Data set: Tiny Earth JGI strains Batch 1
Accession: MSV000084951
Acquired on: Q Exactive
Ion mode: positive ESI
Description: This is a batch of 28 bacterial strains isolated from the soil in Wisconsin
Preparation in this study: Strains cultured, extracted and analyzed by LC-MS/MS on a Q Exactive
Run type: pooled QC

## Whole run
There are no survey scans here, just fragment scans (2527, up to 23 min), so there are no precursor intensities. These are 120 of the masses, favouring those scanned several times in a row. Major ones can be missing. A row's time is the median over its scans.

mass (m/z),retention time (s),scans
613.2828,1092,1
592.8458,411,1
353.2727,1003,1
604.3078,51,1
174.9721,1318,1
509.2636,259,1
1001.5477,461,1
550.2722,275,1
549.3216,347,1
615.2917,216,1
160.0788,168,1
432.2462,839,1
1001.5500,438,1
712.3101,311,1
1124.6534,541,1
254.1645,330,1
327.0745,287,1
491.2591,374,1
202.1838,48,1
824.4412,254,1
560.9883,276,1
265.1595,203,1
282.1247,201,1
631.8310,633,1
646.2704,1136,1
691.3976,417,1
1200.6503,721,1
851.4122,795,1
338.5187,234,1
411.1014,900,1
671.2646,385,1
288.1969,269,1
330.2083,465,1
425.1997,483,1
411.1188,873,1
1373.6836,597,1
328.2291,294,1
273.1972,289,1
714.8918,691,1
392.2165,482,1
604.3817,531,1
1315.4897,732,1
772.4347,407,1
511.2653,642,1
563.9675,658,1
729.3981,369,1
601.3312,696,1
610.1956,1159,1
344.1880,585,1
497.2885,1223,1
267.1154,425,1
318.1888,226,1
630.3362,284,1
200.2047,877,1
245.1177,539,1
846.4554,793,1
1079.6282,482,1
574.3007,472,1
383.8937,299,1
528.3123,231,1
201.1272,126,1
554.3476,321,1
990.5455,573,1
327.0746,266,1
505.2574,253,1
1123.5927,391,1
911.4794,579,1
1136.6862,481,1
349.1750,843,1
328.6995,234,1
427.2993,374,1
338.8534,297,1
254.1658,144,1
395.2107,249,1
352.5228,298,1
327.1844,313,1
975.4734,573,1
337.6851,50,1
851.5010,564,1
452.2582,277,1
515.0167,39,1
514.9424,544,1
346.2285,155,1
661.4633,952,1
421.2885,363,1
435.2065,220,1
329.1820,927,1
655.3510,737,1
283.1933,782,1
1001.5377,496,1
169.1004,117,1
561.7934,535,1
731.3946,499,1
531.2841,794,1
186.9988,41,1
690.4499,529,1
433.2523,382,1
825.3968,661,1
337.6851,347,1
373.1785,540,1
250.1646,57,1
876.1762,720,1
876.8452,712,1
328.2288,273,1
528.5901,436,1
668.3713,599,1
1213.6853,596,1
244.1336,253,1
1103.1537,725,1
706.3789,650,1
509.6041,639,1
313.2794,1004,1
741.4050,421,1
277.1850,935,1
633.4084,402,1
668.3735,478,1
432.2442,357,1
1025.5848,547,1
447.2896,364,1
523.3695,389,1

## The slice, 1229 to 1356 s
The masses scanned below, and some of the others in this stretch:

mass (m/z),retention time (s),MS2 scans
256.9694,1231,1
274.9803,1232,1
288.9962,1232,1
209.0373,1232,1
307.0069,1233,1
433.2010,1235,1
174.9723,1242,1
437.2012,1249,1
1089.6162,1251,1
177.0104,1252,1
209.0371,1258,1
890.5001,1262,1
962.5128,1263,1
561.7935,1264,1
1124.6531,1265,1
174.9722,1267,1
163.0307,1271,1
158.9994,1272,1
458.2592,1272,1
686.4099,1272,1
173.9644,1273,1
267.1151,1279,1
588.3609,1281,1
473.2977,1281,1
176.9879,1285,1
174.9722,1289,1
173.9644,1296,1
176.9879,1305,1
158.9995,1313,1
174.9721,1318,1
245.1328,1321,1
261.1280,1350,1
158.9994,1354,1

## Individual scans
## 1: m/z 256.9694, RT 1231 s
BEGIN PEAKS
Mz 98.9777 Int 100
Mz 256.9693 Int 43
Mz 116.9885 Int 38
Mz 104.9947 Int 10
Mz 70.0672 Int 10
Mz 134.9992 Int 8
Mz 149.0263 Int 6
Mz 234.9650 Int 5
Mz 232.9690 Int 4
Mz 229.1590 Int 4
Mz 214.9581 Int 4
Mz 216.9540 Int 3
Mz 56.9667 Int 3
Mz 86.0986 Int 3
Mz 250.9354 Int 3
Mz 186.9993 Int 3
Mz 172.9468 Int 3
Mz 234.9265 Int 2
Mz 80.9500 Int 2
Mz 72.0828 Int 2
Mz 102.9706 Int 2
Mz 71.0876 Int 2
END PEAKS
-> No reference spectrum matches. Candidate ion formulas, none certain: C8H5N2O4S2+ 0.27.

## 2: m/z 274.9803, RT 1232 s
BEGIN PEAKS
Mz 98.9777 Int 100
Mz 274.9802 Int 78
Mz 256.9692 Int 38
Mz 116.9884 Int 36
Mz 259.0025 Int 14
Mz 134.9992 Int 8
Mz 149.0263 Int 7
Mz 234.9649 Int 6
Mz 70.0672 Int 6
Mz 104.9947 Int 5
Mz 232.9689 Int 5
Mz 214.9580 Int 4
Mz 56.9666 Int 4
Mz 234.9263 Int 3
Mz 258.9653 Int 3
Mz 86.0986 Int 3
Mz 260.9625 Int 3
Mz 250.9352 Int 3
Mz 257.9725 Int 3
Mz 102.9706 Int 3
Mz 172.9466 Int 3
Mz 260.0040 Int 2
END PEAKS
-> Reads as inorganic or metal-containing ion.

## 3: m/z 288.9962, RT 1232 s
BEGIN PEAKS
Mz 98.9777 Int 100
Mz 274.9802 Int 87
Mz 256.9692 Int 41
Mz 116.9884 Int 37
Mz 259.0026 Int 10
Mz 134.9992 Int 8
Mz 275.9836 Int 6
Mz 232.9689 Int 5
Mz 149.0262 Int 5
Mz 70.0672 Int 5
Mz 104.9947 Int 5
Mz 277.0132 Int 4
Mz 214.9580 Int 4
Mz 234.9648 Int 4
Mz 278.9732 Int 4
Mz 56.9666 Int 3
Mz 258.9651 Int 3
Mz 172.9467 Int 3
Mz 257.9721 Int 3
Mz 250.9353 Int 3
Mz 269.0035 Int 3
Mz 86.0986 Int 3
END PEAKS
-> Reads as inorganic or metal-containing ion.

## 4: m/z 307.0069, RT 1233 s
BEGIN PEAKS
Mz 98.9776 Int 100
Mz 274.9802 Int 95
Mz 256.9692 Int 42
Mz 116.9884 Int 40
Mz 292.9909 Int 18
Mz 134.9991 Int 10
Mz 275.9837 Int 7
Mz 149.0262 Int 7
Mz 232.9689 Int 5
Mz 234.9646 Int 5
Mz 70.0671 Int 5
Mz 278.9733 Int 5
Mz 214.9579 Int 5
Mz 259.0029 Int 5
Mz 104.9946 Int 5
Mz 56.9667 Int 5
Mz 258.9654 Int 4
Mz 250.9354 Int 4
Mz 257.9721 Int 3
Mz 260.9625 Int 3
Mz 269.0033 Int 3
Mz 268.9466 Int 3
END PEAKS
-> Reads as inorganic or metal-containing ion.

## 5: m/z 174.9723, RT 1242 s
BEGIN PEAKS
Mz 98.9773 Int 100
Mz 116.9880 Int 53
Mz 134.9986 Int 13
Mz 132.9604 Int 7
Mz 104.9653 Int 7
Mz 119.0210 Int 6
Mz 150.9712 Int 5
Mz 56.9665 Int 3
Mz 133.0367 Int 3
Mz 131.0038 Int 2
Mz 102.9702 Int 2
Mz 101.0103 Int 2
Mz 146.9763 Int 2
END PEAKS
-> Likely chromium adduct ion: CrC3H8N2OCl+.

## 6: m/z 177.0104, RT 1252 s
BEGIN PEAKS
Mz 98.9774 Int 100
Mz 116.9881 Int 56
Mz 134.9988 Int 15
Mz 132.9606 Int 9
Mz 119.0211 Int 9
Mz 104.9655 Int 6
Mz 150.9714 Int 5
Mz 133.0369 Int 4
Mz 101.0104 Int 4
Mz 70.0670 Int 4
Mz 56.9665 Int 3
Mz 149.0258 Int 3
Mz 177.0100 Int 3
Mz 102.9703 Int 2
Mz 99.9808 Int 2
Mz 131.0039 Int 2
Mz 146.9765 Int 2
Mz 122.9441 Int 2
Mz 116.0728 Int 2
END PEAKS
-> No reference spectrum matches. No formula scored well. Mass differences fit C2H2O to 134.9988, C2H4O2 to 116.9881.

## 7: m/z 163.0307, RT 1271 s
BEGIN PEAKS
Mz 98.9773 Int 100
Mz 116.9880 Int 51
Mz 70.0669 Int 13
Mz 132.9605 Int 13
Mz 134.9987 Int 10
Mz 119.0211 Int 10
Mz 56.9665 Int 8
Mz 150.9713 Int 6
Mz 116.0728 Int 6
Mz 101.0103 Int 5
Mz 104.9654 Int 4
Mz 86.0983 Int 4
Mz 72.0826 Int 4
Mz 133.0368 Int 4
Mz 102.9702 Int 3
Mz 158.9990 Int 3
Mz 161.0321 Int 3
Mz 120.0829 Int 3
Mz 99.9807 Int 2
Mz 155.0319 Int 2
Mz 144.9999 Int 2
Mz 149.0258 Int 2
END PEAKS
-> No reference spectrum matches. No formula scored well. Mass differences fit C2H4 to 134.9987, C2H6O to 116.9880.

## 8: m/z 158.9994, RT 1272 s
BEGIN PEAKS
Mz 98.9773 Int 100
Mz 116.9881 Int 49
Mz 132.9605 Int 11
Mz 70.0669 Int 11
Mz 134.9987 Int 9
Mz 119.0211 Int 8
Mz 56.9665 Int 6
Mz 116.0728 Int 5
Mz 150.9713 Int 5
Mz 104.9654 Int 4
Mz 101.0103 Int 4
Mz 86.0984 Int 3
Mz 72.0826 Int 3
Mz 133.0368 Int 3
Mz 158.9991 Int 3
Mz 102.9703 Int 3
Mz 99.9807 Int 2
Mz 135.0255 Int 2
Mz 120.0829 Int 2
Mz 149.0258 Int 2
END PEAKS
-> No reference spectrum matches. No formula scored well. Mass differences fit C2H2O to 116.9881, C2H4O2 to 98.9773.

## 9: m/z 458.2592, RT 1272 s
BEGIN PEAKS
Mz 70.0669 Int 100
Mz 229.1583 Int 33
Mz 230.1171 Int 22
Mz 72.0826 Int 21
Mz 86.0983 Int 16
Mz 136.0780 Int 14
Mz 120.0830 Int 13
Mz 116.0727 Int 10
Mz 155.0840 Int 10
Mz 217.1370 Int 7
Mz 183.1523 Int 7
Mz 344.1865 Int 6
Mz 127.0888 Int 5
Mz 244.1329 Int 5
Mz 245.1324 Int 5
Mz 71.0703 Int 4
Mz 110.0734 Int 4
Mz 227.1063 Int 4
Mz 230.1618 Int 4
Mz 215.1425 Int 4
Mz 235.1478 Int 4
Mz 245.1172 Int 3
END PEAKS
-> Tentative composition C23H40NO6S+. This spectrum alone may not be enough to confirm it. Much of the strong signal is not assigned to this ion.

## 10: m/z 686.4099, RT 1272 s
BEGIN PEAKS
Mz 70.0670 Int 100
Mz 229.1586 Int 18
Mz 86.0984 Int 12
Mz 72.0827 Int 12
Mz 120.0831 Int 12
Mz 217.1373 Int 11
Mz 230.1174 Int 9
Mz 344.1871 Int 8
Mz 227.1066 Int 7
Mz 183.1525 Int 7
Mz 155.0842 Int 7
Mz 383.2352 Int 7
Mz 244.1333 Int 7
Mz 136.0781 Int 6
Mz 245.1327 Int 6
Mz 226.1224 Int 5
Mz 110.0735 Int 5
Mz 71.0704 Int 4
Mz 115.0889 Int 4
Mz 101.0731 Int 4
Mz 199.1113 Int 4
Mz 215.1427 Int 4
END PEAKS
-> Tentative composition C31H56N7O10+. This spectrum alone may not be enough to confirm it. Much of the strong signal is not assigned to this ion.

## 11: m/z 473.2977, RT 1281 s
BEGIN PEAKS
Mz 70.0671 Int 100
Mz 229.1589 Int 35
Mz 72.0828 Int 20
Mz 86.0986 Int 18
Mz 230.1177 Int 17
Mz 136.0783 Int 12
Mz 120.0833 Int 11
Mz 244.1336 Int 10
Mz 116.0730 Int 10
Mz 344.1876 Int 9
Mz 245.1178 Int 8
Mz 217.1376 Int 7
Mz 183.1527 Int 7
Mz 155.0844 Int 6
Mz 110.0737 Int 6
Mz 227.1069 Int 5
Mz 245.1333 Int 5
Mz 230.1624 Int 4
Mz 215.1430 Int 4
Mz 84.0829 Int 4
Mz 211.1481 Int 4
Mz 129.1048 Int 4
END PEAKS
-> Tentative composition C22H41N4O7+. This spectrum alone may not be enough to confirm it. Much of the strong signal is not assigned to this ion.

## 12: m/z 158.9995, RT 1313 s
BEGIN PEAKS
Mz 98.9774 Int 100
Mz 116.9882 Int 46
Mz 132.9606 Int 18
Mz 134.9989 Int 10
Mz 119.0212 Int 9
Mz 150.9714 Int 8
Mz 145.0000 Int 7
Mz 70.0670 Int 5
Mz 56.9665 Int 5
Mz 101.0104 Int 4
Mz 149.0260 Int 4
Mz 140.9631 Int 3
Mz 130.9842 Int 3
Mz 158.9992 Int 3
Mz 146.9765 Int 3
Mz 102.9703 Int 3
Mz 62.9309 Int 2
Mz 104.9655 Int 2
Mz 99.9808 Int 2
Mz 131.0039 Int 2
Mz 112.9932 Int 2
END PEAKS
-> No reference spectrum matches. No formula scored well. Mass differences fit C2H2O to 116.9882, C2H4O2 to 98.9774.

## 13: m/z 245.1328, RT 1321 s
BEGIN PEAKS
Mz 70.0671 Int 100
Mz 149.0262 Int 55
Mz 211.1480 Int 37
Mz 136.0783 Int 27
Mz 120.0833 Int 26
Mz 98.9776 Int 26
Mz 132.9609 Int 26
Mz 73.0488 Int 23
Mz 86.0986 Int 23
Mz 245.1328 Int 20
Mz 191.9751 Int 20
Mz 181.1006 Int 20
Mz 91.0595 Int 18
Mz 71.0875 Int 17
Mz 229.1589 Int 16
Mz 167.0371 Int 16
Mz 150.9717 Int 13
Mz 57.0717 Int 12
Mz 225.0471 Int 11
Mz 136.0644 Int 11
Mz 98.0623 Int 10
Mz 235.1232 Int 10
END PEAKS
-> Tentative composition C11H21N2O2S+. This spectrum alone may not be enough to confirm it. Much of the strong signal is not assigned to this ion.

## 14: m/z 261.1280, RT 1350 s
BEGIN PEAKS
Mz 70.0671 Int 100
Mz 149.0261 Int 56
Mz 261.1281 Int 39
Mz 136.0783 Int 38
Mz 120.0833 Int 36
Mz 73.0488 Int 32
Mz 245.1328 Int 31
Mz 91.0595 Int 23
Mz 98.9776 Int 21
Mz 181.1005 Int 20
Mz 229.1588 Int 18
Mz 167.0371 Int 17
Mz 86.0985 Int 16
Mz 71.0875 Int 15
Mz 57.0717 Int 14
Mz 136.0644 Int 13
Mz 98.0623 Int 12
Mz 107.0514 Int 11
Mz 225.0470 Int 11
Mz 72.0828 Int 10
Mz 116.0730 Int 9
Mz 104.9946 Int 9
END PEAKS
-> Tentative composition C11H21N2O3S+. This spectrum alone may not be enough to confirm it. Much of the strong signal is not assigned to this ion.

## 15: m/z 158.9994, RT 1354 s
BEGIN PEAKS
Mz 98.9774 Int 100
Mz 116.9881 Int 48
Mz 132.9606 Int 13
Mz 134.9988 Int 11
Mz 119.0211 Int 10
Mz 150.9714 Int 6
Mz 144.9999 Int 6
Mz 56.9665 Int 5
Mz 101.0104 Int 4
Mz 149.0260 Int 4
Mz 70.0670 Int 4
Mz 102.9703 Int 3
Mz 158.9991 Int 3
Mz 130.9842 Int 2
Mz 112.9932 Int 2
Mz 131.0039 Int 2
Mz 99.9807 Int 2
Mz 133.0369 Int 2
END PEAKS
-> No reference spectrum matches. No formula scored well. Mass differences fit C2H2O to 116.9881, C2H4O2 to 98.9774.

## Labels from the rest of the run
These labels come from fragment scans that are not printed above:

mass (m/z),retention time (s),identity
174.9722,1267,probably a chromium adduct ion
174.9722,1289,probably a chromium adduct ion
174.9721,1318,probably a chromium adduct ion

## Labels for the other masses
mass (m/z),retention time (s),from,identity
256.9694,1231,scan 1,not assigned
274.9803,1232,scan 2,probably an inorganic or metal-containing ion
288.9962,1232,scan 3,probably an inorganic or metal-containing ion
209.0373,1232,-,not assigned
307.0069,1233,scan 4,probably an inorganic or metal-containing ion
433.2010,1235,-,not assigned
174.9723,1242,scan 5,probably a chromium adduct ion
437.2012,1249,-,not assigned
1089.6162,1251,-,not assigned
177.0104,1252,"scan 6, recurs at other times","not assigned (perhaps background, or a peak's tail)"
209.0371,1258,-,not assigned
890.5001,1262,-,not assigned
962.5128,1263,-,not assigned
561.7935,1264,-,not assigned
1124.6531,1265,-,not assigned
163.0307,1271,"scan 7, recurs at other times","not assigned (perhaps background, or a peak's tail)"
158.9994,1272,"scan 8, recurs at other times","not assigned (perhaps background, or a peak's tail)"
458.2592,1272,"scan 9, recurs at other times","tentatively C23H40NO6S+ (the spectrum may be mixed) (perhaps background, or a peak's tail)"
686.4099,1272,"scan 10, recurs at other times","tentatively C31H56N7O10+ (the spectrum may be mixed) (perhaps background, or a peak's tail)"
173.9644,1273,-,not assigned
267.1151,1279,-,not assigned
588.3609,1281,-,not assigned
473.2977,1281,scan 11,tentatively C22H41N4O7+ (the spectrum may be mixed)
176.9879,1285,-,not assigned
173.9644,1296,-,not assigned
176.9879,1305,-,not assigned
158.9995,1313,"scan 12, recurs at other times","not assigned (perhaps background, or a peak's tail)"
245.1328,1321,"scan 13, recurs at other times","tentatively C11H21N2O2S+ (the spectrum may be mixed) (perhaps background, or a peak's tail)"
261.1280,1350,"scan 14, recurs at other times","tentatively C11H21N2O3S+ (the spectrum may be mixed) (perhaps background, or a peak's tail)"
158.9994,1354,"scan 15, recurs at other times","not assigned (perhaps background, or a peak's tail)"